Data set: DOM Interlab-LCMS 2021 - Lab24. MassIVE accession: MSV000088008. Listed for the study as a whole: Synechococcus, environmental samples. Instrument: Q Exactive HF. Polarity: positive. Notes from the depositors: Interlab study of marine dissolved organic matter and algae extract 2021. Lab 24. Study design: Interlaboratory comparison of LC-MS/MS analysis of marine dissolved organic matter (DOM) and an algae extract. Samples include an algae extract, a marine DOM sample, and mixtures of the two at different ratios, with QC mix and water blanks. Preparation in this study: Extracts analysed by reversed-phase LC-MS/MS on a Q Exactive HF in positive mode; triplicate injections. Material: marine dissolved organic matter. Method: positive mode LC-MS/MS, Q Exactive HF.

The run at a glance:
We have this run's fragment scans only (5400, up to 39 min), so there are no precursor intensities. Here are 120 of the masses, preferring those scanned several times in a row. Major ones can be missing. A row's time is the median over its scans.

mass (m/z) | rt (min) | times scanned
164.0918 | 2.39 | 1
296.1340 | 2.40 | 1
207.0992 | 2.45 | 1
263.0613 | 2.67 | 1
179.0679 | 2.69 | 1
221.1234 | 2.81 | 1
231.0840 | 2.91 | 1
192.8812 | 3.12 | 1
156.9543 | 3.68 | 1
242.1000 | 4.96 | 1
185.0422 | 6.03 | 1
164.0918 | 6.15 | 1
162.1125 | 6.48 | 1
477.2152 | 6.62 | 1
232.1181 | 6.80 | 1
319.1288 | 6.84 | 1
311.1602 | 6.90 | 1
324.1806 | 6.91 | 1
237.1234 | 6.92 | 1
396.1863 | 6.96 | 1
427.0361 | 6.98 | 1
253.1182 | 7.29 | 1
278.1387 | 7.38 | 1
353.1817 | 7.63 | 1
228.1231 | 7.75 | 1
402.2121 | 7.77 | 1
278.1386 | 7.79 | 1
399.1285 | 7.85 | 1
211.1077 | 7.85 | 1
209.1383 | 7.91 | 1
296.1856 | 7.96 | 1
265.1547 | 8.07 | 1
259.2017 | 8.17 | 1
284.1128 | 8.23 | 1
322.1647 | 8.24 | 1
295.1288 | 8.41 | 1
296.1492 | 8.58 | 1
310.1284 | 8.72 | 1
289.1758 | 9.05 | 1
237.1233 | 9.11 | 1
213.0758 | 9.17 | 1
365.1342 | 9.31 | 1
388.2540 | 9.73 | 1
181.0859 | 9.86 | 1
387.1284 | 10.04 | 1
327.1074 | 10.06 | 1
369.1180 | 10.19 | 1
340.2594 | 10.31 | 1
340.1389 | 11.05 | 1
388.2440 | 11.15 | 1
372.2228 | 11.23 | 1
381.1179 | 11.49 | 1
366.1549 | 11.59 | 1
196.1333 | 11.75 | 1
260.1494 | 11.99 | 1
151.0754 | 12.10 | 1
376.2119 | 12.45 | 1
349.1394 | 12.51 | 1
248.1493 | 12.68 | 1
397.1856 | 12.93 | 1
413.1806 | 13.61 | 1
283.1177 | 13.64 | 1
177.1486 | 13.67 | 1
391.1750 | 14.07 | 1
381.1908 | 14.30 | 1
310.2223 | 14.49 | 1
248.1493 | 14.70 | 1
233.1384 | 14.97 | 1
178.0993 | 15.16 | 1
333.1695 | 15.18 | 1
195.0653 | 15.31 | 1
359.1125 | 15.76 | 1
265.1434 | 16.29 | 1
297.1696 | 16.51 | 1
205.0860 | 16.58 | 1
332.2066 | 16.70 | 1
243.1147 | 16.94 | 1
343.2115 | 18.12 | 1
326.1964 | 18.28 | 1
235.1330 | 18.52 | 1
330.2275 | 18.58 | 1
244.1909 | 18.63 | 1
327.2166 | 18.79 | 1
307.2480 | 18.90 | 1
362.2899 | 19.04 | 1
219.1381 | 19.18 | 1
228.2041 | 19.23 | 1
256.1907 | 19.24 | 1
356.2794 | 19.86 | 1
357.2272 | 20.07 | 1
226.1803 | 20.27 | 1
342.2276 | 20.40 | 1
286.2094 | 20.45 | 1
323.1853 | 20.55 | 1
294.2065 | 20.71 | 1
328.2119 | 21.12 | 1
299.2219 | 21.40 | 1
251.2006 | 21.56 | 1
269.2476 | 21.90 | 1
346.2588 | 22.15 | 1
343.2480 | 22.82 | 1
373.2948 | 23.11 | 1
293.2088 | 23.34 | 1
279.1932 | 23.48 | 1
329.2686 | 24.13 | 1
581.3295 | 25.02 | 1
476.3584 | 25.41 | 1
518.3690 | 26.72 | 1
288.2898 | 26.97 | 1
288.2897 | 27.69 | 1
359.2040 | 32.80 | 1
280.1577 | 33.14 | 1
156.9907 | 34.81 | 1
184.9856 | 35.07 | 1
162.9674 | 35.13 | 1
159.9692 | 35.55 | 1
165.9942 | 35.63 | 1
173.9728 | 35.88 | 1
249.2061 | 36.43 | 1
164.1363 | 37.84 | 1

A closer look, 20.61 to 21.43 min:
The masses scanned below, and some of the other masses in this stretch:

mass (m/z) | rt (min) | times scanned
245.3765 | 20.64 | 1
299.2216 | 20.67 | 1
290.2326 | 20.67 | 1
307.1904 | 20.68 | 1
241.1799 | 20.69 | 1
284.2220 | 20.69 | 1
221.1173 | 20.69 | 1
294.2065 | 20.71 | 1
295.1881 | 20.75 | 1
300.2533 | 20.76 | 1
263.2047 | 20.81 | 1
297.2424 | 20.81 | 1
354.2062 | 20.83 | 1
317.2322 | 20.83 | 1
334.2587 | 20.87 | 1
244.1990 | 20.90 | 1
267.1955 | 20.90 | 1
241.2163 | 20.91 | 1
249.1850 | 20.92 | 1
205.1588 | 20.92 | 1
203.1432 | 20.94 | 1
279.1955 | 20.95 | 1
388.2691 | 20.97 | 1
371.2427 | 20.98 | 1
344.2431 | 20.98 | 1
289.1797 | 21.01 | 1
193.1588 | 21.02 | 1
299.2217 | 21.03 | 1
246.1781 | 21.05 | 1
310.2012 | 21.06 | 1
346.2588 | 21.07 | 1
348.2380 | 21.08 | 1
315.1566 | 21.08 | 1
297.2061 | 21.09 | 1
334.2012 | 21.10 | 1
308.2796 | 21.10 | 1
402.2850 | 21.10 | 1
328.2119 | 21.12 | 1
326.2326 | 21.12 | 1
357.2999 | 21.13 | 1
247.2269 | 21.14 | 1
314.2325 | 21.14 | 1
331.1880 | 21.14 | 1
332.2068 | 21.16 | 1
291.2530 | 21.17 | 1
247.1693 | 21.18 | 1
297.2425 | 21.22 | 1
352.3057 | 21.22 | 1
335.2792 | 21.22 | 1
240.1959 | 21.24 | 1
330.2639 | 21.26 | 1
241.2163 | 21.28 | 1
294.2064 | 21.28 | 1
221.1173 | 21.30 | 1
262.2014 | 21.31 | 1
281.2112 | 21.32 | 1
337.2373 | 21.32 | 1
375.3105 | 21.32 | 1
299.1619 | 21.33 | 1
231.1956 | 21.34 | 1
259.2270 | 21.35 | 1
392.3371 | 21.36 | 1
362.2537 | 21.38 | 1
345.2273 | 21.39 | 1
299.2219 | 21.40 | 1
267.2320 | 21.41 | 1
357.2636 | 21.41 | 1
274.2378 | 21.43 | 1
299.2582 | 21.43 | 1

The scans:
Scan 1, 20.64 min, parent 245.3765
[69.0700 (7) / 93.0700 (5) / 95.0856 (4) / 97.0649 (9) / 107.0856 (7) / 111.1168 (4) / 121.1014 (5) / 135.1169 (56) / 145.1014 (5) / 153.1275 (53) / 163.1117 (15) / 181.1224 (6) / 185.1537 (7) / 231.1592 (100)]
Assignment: Unassigned.

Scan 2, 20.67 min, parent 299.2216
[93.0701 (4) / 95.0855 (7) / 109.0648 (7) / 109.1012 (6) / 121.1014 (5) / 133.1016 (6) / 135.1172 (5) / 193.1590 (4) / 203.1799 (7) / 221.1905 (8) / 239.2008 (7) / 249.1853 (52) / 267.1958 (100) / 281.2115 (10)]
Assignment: Ion C17H31O4+, likely [M+H]+ of C17H30O4; structure open. Confidence 0.96.
Annotated peaks: 281.2115 C17H29O3+ (loss of H2O) | 267.1958 C16H27O3+ (loss of CH4O) | 249.1853 C16H25O2+ | 239.2008 C15H27O2+ (loss of C2H4O2) | 221.1905 C15H25O+ (loss of C2H6O3) | 203.1799 C15H23+ | 193.1590 C13H21O+ | 135.1172 C10H15+ | 133.1016 C10H13+ | 121.1014 C9H13+ | 109.1012 C8H13+ | 109.0648 C7H9O+ | 95.0855 C7H11+ | 93.0701 C7H9+

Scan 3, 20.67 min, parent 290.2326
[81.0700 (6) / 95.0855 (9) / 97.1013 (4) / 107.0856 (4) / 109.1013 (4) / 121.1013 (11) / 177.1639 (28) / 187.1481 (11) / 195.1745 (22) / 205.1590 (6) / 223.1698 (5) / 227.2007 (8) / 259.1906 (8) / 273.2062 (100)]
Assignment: [M+NH4]+ of C15H28O4; a weak lead is 14-methoxy-14-oxotetradecanoic acid, COC(=O)CCCCCCCCCCCCC(=O)O or something close to it. Confidence 0.51.
Possible structures for C15H28O4 [M+NH4]+ (probability): 14-methoxy-14-oxotetradecanoic acid, COC(=O)CCCCCCCCCCCCC(=O)O (0.27) | Pentadecanedioic acid, O=C(O)CCCCCCCCCCCCCC(=O)O (0.05) | not listed (0.68)
Annotated peaks: 273.2062 C15H29O4+ (loss of NH3) | 259.1906 C14H27O4+ (loss of CH5N) | 227.2007 C14H27O2+ (loss of CH5NO2) | 223.1698 C14H23O2+ | 205.1590 C14H21O+ | 195.1745 C13H23O+ | 187.1481 C14H19+ | 177.1639 C13H21+ | 121.1013 C9H13+ | 109.1013 C8H13+ | 107.0856 C8H11+ | 97.1013 C7H13+ | 95.0855 C7H11+ | 81.0700 C6H9+

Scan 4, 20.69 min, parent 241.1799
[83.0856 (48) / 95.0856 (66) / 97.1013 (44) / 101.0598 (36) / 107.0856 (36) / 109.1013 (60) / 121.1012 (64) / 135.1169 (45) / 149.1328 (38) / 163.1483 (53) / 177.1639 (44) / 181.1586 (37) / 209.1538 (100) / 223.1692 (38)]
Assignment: Ion formula C14H25O3+; adduct and structure open. Confidence 0.94.
Annotated peaks: 223.1692 C14H23O2+ (loss of H2O) | 209.1538 C13H21O2+ (loss of CH4O) | 181.1586 C12H21O+ (loss of C2H4O2) | 177.1639 C13H21+ (loss of CH2O2 + H2O) | 163.1483 C12H19+ (loss of C2H6O3) | 149.1328 C11H17+ (loss of C3H8O3) | 135.1169 C10H15+ | 121.1012 C9H13+ | 109.1013 C8H13+ | 107.0856 C8H11+ | 101.0598 C5H9O2+ | 97.1013 C7H13+ | 95.0856 C7H11+ | 83.0856 C6H11+

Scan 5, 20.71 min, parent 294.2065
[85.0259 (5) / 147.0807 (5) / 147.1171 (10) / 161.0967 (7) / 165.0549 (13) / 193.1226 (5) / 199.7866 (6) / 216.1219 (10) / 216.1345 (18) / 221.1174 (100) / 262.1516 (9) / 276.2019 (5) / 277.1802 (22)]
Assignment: Ion formula C17H28NO3+; adduct and structure open. Confidence 1.00.
Annotated peaks: 277.1802 C17H25O3+ (loss of NH3) | 221.1174 C13H17O3+ (loss of C4H11N) | 193.1226 C12H17O2+ | 165.0549 C9H9O3+ | 161.0967 C11H13O+ | 147.1171 C11H15+ | 147.0807 C10H11O+

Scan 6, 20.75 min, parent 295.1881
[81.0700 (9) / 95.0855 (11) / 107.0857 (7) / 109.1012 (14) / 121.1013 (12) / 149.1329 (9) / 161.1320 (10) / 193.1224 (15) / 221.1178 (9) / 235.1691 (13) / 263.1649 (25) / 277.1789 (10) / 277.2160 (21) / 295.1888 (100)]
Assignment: Elutes with scan 3, and together they fit one molecule, C15H28O4, as [M+NH4]+ there and [M+Na]+ here. So this ion is probably C15H28NaO4+.
Annotated peaks: 295.1888 precursor | 235.1691 C15H23O2+ | 193.1224 C12H17O2+ | 161.1320 C12H17+ | 149.1329 C11H17+ | 121.1013 C9H13+ | 109.1012 C8H13+ | 107.0857 C8H11+ | 95.0855 C7H11+ | 81.0700 C6H9+

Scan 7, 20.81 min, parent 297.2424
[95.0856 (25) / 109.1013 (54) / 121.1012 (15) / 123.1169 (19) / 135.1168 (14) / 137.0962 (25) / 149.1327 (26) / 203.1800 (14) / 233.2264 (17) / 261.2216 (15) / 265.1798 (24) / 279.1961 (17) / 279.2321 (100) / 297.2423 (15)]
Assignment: Ion formula C18H33O3+; adduct and structure open. Confidence 1.00.
Annotated peaks: 297.2423 precursor | 279.2321 C18H31O2+ (loss of H2O) | 261.2216 C18H29O+ (loss of 2 H2O) | 233.2264 C17H29+ (loss of CH2O2 + H2O) | 203.1800 C15H23+ | 149.1327 C11H17+ | 137.0962 C9H13O+ | 135.1168 C10H15+ | 123.1169 C9H15+ | 121.1012 C9H13+ | 109.1013 C8H13+ | 95.0856 C7H11+

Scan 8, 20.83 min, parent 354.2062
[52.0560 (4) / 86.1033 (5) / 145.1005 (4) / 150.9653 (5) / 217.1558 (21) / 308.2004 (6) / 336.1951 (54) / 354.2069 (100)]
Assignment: Ion formula probably C22H28NO3+.

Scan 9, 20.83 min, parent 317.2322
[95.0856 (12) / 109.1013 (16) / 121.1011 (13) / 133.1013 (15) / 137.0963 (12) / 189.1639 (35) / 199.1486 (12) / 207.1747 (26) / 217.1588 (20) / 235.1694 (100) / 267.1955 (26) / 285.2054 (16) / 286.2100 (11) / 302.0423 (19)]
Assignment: Ion C17H33O5+, likely [M+H]+ of C17H32O5; structure open. Confidence 0.98.
Annotated peaks: 285.2054 C16H29O4+ (loss of CH4O) | 267.1955 C16H27O3+ | 235.1694 C15H23O2+ | 217.1588 C15H21O+ | 207.1747 C14H23O+ | 199.1486 C15H19+ | 189.1639 C14H21+ | 137.0963 C9H13O+ | 133.1013 C10H13+ | 121.1011 C9H13+ | 109.1013 C8H13+ | 95.0856 C7H11+

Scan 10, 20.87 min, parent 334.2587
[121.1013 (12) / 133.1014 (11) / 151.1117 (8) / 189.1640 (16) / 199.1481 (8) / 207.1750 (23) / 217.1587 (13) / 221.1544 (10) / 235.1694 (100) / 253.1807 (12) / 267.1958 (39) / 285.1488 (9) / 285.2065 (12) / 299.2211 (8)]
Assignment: Comes out with scan 9, and the two masses fit one molecule, C17H32O5, as [M+H]+ there and [M+NH4]+ here. The ion is then C17H36NO5+.
Annotated peaks: 299.2211 C17H31O4+ (loss of H2O + NH3) | 285.2065 C16H29O4+ | 267.1958 C16H27O3+ | 253.1807 C15H25O3+ | 235.1694 C15H23O2+ | 221.1544 C14H21O2+ | 217.1587 C15H21O+ | 207.1750 C14H23O+ | 189.1640 C14H21+ | 151.1117 C10H15O+ | 133.1014 C10H13+ | 121.1013 C9H13+

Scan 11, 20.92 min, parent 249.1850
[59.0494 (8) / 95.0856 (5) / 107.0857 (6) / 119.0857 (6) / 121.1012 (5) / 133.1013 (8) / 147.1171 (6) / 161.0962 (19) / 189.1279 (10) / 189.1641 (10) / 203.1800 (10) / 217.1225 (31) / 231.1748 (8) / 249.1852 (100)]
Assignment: Ion formula C16H25O2+; adduct and structure open. Confidence 1.00.
Annotated peaks: 249.1852 precursor | 231.1748 C16H23O+ (loss of H2O) | 203.1800 C15H23+ (loss of CH2O2) | 189.1641 C14H21+ (loss of C2H4O2) | 189.1279 C13H17O+ (loss of C3H8O) | 161.0962 C11H13O+ (loss of C5H12O) | 147.1171 C11H15+ | 133.1013 C10H13+ | 121.1012 C9H13+ | 119.0857 C9H11+ | 107.0857 C8H11+ | 95.0856 C7H11+ | 59.0494 C3H7O+

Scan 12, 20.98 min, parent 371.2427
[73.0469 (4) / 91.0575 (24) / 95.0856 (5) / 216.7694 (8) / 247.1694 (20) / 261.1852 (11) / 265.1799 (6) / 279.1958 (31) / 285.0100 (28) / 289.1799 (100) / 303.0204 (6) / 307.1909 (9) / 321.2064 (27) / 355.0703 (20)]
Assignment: Ion C20H35O6+, likely [M+H]+ of C20H34O6; structure open. Confidence 0.97.
Annotated peaks: 321.2064 C19H29O4+ | 307.1909 C18H27O4+ | 289.1799 C18H25O3+ | 279.1958 C17H27O3+ (loss of C3H8O3) | 265.1799 C16H25O3+ | 261.1852 C17H25O2+ | 95.0856 C7H11+

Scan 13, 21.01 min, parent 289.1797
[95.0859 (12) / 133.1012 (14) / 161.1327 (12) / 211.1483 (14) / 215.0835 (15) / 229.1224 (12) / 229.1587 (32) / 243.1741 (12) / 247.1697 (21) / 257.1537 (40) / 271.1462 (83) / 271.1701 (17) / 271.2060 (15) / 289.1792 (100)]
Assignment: Ion formula C18H25O3+; adduct and structure open. Confidence 0.96.
Annotated peaks: 289.1792 precursor | 271.1701 C18H23O2+ (loss of H2O) | 257.1537 C17H21O2+ (loss of CH4O) | 247.1697 C16H23O2+ (loss of C2H2O) | 243.1741 C17H23O+ (loss of CH2O2) | 229.1587 C16H21O+ (loss of C2H4O2) | 229.1224 C15H17O2+ (loss of C3H8O) | 211.1483 C16H19+ (loss of C2H6O3) | 161.1327 C12H17+ | 133.1012 C10H13+ | 95.0859 C7H11+

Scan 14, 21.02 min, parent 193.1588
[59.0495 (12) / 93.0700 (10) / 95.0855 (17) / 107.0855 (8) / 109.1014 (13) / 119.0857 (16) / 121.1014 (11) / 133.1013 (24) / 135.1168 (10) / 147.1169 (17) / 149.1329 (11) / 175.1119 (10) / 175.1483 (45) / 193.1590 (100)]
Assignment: Ion formula C13H21O+; adduct and structure open. Confidence 1.00.
Annotated peaks: 193.1590 precursor | 175.1483 C13H19+ (loss of H2O) | 149.1329 C11H17+ (loss of C2H4O) | 147.1169 C11H15+ (loss of C2H6O) | 135.1168 C10H15+ (loss of C3H6O) | 133.1013 C10H13+ (loss of C3H8O) | 121.1014 C9H13+ (loss of C4H8O) | 119.0857 C9H11+ (loss of C4H10O) | 109.1014 C8H13+ (loss of C5H8O) | 107.0855 C8H11+ (loss of C5H10O) | 95.0855 C7H11+ (loss of C6H10O) | 93.0700 C7H9+ | 59.0495 C3H7O+

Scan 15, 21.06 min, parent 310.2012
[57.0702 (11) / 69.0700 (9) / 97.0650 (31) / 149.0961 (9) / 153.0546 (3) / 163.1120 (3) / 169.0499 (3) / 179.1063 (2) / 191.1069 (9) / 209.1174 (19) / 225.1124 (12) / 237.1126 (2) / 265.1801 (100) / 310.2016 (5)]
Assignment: Ion formula C17H28NO4+; adduct and structure open. Confidence 0.99.
Annotated peaks: 310.2016 precursor | 265.1801 C16H25O3+ (loss of CH3NO) | 225.1124 C12H17O4+ (loss of C5H11N) | 209.1174 C12H17O3+ | 191.1069 C12H15O2+ | 149.0961 C10H13O+ | 97.0650 C6H9O+ | 69.0700 C5H9+ | 57.0702 C4H9+

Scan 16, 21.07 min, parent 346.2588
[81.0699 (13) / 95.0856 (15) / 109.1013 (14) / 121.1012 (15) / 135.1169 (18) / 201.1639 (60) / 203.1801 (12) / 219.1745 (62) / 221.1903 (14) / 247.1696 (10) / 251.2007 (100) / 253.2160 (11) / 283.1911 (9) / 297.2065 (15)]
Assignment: Ion formula C18H36NO5+; adduct and structure open. Confidence 1.00.
Annotated peaks: 297.2065 C17H29O4+ | 283.1911 C16H27O4+ | 253.2160 C16H29O2+ (loss of C2H7NO3) | 251.2007 C16H27O2+ | 247.1696 C16H23O2+ | 221.1903 C15H25O+ | 219.1745 C15H23O+ | 203.1801 C15H23+ | 201.1639 C15H21+ | 135.1169 C10H15+ | 121.1012 C9H13+ | 109.1013 C8H13+ | 95.0856 C7H11+ | 81.0699 C6H9+

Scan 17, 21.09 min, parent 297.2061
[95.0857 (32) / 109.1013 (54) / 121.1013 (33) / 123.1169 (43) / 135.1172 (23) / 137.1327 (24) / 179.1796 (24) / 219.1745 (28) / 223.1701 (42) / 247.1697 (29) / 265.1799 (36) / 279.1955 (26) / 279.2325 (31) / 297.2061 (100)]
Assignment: Ion formula C17H29O4+; adduct and structure open. Confidence 0.94.
Annotated peaks: 297.2061 precursor | 279.1955 C17H27O3+ (loss of H2O) | 265.1799 C16H25O3+ (loss of CH4O) | 247.1697 C16H23O2+ | 223.1701 C14H23O2+ (loss of C3H6O2) | 219.1745 C15H23O+ (loss of C2H6O3) | 179.1796 C13H23+ | 137.1327 C10H17+ | 135.1172 C10H15+ | 123.1169 C9H15+ | 121.1013 C9H13+ | 109.1013 C8H13+ | 95.0857 C7H11+

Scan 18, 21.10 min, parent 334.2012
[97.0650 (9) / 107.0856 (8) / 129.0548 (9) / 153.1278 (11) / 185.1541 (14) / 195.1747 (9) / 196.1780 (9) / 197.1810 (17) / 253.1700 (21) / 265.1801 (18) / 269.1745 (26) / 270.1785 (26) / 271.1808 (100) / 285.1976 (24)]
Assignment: Ion formula C19H28NO4+; adduct and structure open. Another ion of the same compound would help confirm this. Some main peaks are unassigned, so the spectrum may be mixed.

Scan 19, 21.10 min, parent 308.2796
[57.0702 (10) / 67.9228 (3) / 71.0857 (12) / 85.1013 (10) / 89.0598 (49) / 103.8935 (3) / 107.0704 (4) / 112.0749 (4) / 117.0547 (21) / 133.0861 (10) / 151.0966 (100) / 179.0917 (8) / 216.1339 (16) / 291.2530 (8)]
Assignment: Ion C16H38NO4+, likely [M+NH4]+ of C16H34O4; structure open. Confidence 0.96. Likely class: Organooxygen compounds.
Possible structures for C16H34O4 [M+NH4]+ (probability): 2-[2-(2-decoxyethoxy)ethoxy]ethanol, CCCCCCCCCCOCCOCCOCCO (0.46) | 2-[2-(2-decan-2-yloxyethoxy)ethoxy]ethanol, CCCCCCCCC(C)OCCOCCOCCO (0.14) | not listed (0.40)
Annotated peaks: 291.2530 C16H35O4+ (loss of NH3) | 151.0966 C6H15O4+ | 117.0547 C5H9O3+ | 85.1013 C6H13+ | 71.0857 C5H11+ | 57.0702 C4H9+

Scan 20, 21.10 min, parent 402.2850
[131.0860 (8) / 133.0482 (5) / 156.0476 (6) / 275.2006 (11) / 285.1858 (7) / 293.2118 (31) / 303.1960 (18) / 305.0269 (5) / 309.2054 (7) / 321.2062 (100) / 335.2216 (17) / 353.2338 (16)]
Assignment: Ion C21H40NO6+, likely [M+NH4]+ of C21H36O6; structure open. Confidence 0.96.
Annotated peaks: 335.2216 C20H31O4+ | 321.2062 C19H29O4+ | 309.2054 C18H29O4+ | 303.1960 C19H27O3+ | 293.2118 C18H29O3+ | 285.1858 C19H25O2+ | 275.2006 C18H27O2+ | 131.0860 C10H11+

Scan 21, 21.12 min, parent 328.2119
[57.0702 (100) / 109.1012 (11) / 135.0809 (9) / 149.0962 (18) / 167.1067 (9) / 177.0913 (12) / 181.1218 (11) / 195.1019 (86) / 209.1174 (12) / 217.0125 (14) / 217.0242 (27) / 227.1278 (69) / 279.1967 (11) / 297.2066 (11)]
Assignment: Ion formula probably C17H30NO5+. Confidence 0.70.
Annotated peaks: 227.1278 C12H19O4+ | 209.1174 C12H17O3+ | 195.1019 C11H15O3+ | 181.1218 C11H17O2+ | 177.0913 C11H13O2+ | 167.1067 C10H15O2+ | 149.0962 C10H13O+ | 135.0809 C9H11O+ | 109.1012 C8H13+ | 57.0702 C4H9+

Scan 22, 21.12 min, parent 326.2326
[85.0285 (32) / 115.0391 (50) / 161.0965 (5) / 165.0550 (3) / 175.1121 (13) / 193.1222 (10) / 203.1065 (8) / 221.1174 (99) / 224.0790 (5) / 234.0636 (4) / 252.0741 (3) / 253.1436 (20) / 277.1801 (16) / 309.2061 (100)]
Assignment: Ion formula probably C18H32NO4+. Confidence 0.82.
Annotated peaks: 309.2061 C18H29O4+ (loss of NH3) | 277.1801 C17H25O3+ | 253.1436 C14H21O4+ (loss of C4H11N) | 193.1222 C12H17O2+ | 175.1121 C12H15O+ | 161.0965 C11H13O+ | 115.0391 C5H7O3+ | 85.0285 C4H5O2+

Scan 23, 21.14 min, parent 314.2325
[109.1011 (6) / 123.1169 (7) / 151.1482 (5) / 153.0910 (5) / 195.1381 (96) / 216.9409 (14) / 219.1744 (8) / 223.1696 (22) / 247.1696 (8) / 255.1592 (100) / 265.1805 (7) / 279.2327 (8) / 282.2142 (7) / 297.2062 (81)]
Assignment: Ion formula C17H32NO4+; adduct and structure open. Confidence 0.99.
Annotated peaks: 297.2062 C17H29O4+ (loss of NH3) | 265.1805 C16H25O3+ | 255.1592 C14H23O4+ (loss of C3H9N) | 247.1696 C16H23O2+ | 223.1696 C14H23O2+ (loss of C3H9NO2) | 219.1744 C15H23O+ | 195.1381 C12H19O2+ | 153.0910 C9H13O2+ | 151.1482 C11H19+ | 123.1169 C9H15+ | 109.1011 C8H13+

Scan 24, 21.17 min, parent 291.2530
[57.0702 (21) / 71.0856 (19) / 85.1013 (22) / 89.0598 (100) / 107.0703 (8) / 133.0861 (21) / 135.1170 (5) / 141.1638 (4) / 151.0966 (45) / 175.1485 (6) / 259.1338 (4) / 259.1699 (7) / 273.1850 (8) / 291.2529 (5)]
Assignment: Comes out with scan 19, and the two masses fit one molecule, C16H34O4, as [M+NH4]+ there and [M+H]+ here. So this ion is probably C16H35O4+.
Annotated peaks: 291.2529 precursor | 175.1485 C13H19+ | 151.0966 C6H15O4+ | 141.1638 C10H21+ | 135.1170 C10H15+ | 107.0703 C4H11O3+ | 85.1013 C6H13+ | 71.0856 C5H11+ | 57.0702 C4H9+

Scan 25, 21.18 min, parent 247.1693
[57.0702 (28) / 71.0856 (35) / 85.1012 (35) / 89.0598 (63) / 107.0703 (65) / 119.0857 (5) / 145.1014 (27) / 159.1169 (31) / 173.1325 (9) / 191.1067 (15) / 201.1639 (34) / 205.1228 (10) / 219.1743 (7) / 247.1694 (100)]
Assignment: Ion formula C16H23O2+; adduct and structure open. May be an in-source fragment. Confidence 1.00.
Annotated peaks: 247.1694 precursor | 219.1743 C15H23O+ (loss of CO) | 205.1228 C13H17O2+ (loss of C3H6) | 201.1639 C15H21+ (loss of CH2O2) | 191.1067 C12H15O2+ (loss of C4H8) | 173.1325 C13H17+ (loss of C3H6O2) | 159.1169 C12H15+ (loss of C4H8O2) | 145.1014 C11H13+ | 119.0857 C9H11+ | 85.1012 C6H13+ | 71.0856 C5H11+ | 57.0702 C4H9+

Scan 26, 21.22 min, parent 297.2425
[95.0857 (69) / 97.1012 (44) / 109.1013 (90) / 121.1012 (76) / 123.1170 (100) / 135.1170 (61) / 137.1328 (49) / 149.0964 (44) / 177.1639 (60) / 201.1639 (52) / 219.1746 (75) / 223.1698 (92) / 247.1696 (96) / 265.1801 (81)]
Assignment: Ion formula C18H33O3+; adduct and structure open. Confidence 1.00.
Annotated peaks: 223.1698 C14H23O2+ (loss of C4H10O) | 219.1746 C15H23O+ | 201.1639 C15H21+ | 177.1639 C13H21+ | 149.0964 C10H13O+ | 137.1328 C10H17+ | 135.1170 C10H15+ | 123.1170 C9H15+ | 121.1012 C9H13+ | 109.1013 C8H13+ | 97.1012 C7H13+ | 95.0857 C7H11+

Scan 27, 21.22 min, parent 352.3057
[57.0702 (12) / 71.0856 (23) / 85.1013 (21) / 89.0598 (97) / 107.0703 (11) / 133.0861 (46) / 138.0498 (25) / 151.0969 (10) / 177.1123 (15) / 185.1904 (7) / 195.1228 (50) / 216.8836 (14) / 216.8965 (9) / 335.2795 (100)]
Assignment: Ion C18H42NO5+, likely [M+NH4]+ of C18H38O5; structure open. Confidence 0.95.
Possible structures for C18H38O5 [M+NH4]+ (probability): 2-[2-[2-(2-decoxyethoxy)ethoxy]ethoxy]ethanol, CCCCCCCCCCOCCOCCOCCOCCO (0.37) | 2-[2-[2-[2-(8-methylnonoxy)ethoxy]ethoxy]ethoxy]ethanol, CC(C)CCCCCCCOCCOCCOCCOCCO (0.05) | not listed (0.58)
Annotated peaks: 335.2795 C18H39O5+ (loss of NH3) | 195.1228 C8H19O5+ | 185.1904 C12H25O+ | 151.0969 C6H15O4+ | 107.0703 C4H11O3+ | 85.1013 C6H13+ | 71.0856 C5H11+ | 57.0702 C4H9+

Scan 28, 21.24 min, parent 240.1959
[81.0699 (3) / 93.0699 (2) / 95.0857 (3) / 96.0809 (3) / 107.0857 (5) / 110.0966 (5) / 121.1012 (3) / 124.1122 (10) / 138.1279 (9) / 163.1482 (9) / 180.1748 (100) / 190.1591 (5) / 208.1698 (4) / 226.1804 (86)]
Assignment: Ion formula C14H26NO2+; adduct and structure open. Confidence 0.99.
Annotated peaks: 226.1804 C13H24NO2+ (loss of CH2) | 208.1698 C13H22NO+ (loss of CH4O) | 190.1591 C13H20N+ | 180.1748 C12H22N+ (loss of C2H4O2) | 163.1482 C12H19+ (loss of C2H7NO2) | 138.1279 C9H16N+ | 124.1122 C8H14N+ | 110.0966 C7H12N+ | 107.0857 C8H11+

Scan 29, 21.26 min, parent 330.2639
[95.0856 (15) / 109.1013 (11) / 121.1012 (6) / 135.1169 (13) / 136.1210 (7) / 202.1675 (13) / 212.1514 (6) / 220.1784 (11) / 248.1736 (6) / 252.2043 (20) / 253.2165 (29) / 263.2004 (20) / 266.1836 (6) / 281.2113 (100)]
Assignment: Ion C18H36NO4+, likely [M+NH4]+ of C18H32O4; structure open. Confidence 0.95.
Annotated peaks: 281.2113 C17H29O3+ | 263.2004 C17H27O2+ | 253.2165 C16H29O2+ (loss of C2H7NO2) | 135.1169 C10H15+ | 121.1012 C9H13+ | 109.1013 C8H13+ | 95.0856 C7H11+

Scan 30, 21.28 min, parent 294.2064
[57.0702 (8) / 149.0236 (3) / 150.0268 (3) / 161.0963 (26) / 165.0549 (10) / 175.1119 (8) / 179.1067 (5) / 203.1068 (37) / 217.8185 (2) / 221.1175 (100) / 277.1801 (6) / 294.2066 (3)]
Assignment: Ion formula C17H28NO3+; adduct and structure open. Confidence 1.00.
Annotated peaks: 294.2066 precursor | 277.1801 C17H25O3+ (loss of NH3) | 221.1175 C13H17O3+ (loss of C4H11N) | 179.1067 C11H15O2+ | 175.1119 C12H15O+ | 165.0549 C9H9O3+ | 161.0963 C11H13O+ | 57.0702 C4H9+

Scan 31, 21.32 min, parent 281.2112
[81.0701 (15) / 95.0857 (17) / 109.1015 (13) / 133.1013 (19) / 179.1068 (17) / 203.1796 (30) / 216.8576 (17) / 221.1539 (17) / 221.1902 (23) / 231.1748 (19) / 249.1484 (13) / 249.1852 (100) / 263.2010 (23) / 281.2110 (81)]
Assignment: Ion formula C17H29O3+; adduct and structure open. Confidence 1.00.
Annotated peaks: 281.2110 precursor | 263.2010 C17H27O2+ (loss of H2O) | 249.1852 C16H25O2+ (loss of CH4O) | 231.1748 C16H23O+ | 221.1902 C15H25O+ (loss of C2H4O2) | 221.1539 C14H21O2+ (loss of C3H8O) | 203.1796 C15H23+ (loss of C2H6O3) | 179.1068 C11H15O2+ | 133.1013 C10H13+ | 109.1015 C8H13+ | 95.0857 C7H11+ | 81.0701 C6H9+

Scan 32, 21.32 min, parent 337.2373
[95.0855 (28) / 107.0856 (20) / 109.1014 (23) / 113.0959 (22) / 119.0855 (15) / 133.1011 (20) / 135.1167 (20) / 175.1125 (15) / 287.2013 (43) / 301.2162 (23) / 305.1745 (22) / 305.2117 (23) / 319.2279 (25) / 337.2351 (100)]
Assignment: Ion formula C20H33O4+; adduct and structure open. Confidence 1.00.
Annotated peaks: 337.2351 precursor | 319.2279 C20H31O3+ (loss of H2O) | 305.2117 C19H29O3+ (loss of CH4O) | 301.2162 C20H29O2+ (loss of 2 H2O) | 287.2013 C19H27O2+ | 175.1125 C12H15O+ | 135.1167 C10H15+ | 133.1011 C10H13+ | 119.0855 C9H11+ | 113.0959 C7H13O+ | 109.1014 C8H13+ | 107.0856 C8H11+ | 95.0855 C7H11+

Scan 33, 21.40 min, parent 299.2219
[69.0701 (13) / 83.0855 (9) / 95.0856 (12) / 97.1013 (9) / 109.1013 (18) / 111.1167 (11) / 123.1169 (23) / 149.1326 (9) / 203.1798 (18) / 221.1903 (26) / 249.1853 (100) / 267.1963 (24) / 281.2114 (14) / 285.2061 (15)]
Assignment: Tentatively the lipid FA 16:2;O2 methyl ester (C17H30O4, [M+H]+). Confidence 0.54.
Annotated peaks: 285.2061 C16H29O4+ (loss of CH2) | 281.2114 C17H29O3+ (loss of H2O) | 267.1963 C16H27O3+ (loss of CH4O) | 249.1853 C16H25O2+ | 221.1903 C15H25O+ (loss of C2H6O3) | 203.1798 C15H23+ | 149.1326 C11H17+ | 123.1169 C9H15+ | 111.1167 C8H15+ | 109.1013 C8H13+ | 97.1013 C7H13+ | 95.0856 C7H11+ | 83.0855 C6H11+ | 69.0701 C5H9+

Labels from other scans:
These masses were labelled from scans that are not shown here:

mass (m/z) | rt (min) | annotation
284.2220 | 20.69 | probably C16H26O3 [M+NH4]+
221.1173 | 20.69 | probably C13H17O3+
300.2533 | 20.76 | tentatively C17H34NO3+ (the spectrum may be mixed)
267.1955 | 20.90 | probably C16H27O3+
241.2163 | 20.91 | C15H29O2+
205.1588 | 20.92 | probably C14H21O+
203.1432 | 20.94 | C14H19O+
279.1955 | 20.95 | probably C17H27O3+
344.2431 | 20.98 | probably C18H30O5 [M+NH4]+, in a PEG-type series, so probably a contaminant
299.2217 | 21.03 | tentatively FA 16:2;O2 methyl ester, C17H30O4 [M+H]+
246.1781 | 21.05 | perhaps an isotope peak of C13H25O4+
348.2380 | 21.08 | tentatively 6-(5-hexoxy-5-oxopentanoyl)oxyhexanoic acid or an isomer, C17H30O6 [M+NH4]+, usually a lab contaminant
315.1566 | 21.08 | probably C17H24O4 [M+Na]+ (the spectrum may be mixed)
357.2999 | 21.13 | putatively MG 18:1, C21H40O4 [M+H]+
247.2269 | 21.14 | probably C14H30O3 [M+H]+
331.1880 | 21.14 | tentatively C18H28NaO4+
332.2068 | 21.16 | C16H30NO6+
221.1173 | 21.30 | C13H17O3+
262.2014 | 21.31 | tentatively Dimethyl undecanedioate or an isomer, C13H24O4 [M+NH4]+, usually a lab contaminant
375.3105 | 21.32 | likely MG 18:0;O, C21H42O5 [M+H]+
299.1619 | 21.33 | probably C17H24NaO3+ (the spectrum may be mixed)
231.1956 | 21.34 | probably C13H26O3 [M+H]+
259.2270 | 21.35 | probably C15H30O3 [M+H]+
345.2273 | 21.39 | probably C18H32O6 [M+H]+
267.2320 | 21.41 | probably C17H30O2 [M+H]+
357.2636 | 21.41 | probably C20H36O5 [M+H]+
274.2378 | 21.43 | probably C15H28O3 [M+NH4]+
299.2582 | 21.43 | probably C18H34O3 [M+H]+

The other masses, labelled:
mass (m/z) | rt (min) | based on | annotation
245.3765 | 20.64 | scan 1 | unlabelled
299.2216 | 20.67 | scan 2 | probably C17H30O4 [M+H]+
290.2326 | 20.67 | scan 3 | tentatively 14-methoxy-14-oxotetradecanoic acid or an isomer, C15H28O4 [M+NH4]+
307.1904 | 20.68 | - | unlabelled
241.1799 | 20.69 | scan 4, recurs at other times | C14H25O3+ (perhaps background, or a peak's tail)
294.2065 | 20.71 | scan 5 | C17H28NO3+
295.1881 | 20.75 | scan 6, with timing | probably [M+Na]+ of the molecule that gives 290.2326 (tentatively 14-methoxy-14-oxotetradecanoic acid or an isomer)
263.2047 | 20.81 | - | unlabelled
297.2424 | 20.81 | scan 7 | C18H33O3+
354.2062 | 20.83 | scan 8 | tentatively C22H28NO3+
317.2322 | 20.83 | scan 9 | probably C17H32O5 [M+H]+
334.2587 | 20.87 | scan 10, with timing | probably [M+NH4]+ of the molecule that gives 317.2322 (C17H32O5)
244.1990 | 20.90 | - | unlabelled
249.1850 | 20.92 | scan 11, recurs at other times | C16H25O2+ (perhaps background, or a peak's tail)
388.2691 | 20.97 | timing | probably [M+NH4]+ of the molecule that gives 371.2427 (C20H34O6)
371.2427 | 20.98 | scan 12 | probably C20H34O6 [M+H]+
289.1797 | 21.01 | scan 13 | C18H25O3+
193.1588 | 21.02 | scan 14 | C13H21O+
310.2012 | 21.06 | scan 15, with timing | probably [M+NH4]+ of the molecule that gives 315.1566 (C17H24O4)
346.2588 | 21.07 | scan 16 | C18H36NO5+
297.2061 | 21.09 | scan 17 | C17H29O4+
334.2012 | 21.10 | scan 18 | probably C19H28NO4+ (the spectrum may be mixed)
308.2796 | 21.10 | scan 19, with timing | probably [M+NH4]+ of the molecule that gives 291.2530 (C16H34O4)
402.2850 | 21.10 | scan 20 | probably C21H36O6 [M+NH4]+
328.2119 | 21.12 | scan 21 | tentatively C17H30NO5+
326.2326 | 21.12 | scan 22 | tentatively C18H32NO4+
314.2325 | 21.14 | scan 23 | C17H32NO4+
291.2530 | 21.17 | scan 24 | probably C16H34O4 [M+H]+
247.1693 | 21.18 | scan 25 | C16H23O2+
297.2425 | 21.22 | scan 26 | C18H33O3+
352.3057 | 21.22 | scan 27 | probably C18H38O5 [M+NH4]+
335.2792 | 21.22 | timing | probably [M+H]+ of the molecule that gives 352.3057 (C18H38O5)
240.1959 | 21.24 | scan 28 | C14H26NO2+
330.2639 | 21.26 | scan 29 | probably C18H32O4 [M+NH4]+
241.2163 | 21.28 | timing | probably [M+H-H2O]+ of the molecule that gives 259.2270 (C15H30O3)
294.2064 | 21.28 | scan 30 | C17H28NO3+
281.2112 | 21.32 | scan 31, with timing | probably [M+H-H2O]+ of the molecule that gives 299.2219 (tentatively FA 16:2;O2 methyl ester)
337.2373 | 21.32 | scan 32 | C20H33O4+
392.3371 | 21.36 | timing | probably [M+NH4]+ of the molecule that gives 375.3105 (likely MG 18:0;O)
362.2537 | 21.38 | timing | probably [M+NH4]+ of the molecule that gives 345.2273 (C18H32O6)
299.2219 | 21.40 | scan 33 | tentatively FA 16:2;O2 methyl ester, C17H30O4 [M+H]+

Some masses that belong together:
- At 20.67 min, 2 masses probably come from one molecule, tentatively 14-methoxy-14-oxotetradecanoic acid or an isomer (C15H28O4): 290.2326 [M+NH4]+ and 295.1881 [M+Na]+.
- At 20.83 min, 2 masses probably come from one molecule, C17H32O5: 317.2322 [M+H]+ and 334.2587 [M+NH4]+.
- At 20.98 min, 2 masses probably come from one molecule, C20H34O6: 371.2427 [M+H]+ and 388.2691 [M+NH4]+.
- At 21.08 min, 2 masses probably come from one molecule, C17H24O4: 315.1566 [M+Na]+ and 310.2012 [M+NH4]+.
- At 21.17 min, 2 masses probably come from one molecule, C16H34O4: 291.2530 [M+H]+ and 308.2796 [M+NH4]+.
- At 21.22 min, 2 masses probably come from one molecule, C18H38O5: 352.3057 [M+NH4]+ and 335.2792 [M+H]+.
- At 21.32 min, 2 masses probably come from one molecule, likely MG 18:0;O (C21H42O5): 375.3105 [M+H]+ and 392.3371 [M+NH4]+.
- At 21.35 min, 2 masses probably come from one molecule, C15H30O3: 259.2270 [M+H]+ and 241.2163 [M+H-H2O]+.
- At 21.39 min, 2 masses probably come from one molecule, C18H32O6: 345.2273 [M+H]+ and 362.2537 [M+NH4]+.
- At 21.40 min, 2 masses probably come from one molecule, tentatively FA 16:2;O2 methyl ester (C17H30O4): 299.2219 [M+H]+ and 281.2112 [M+H-H2O]+.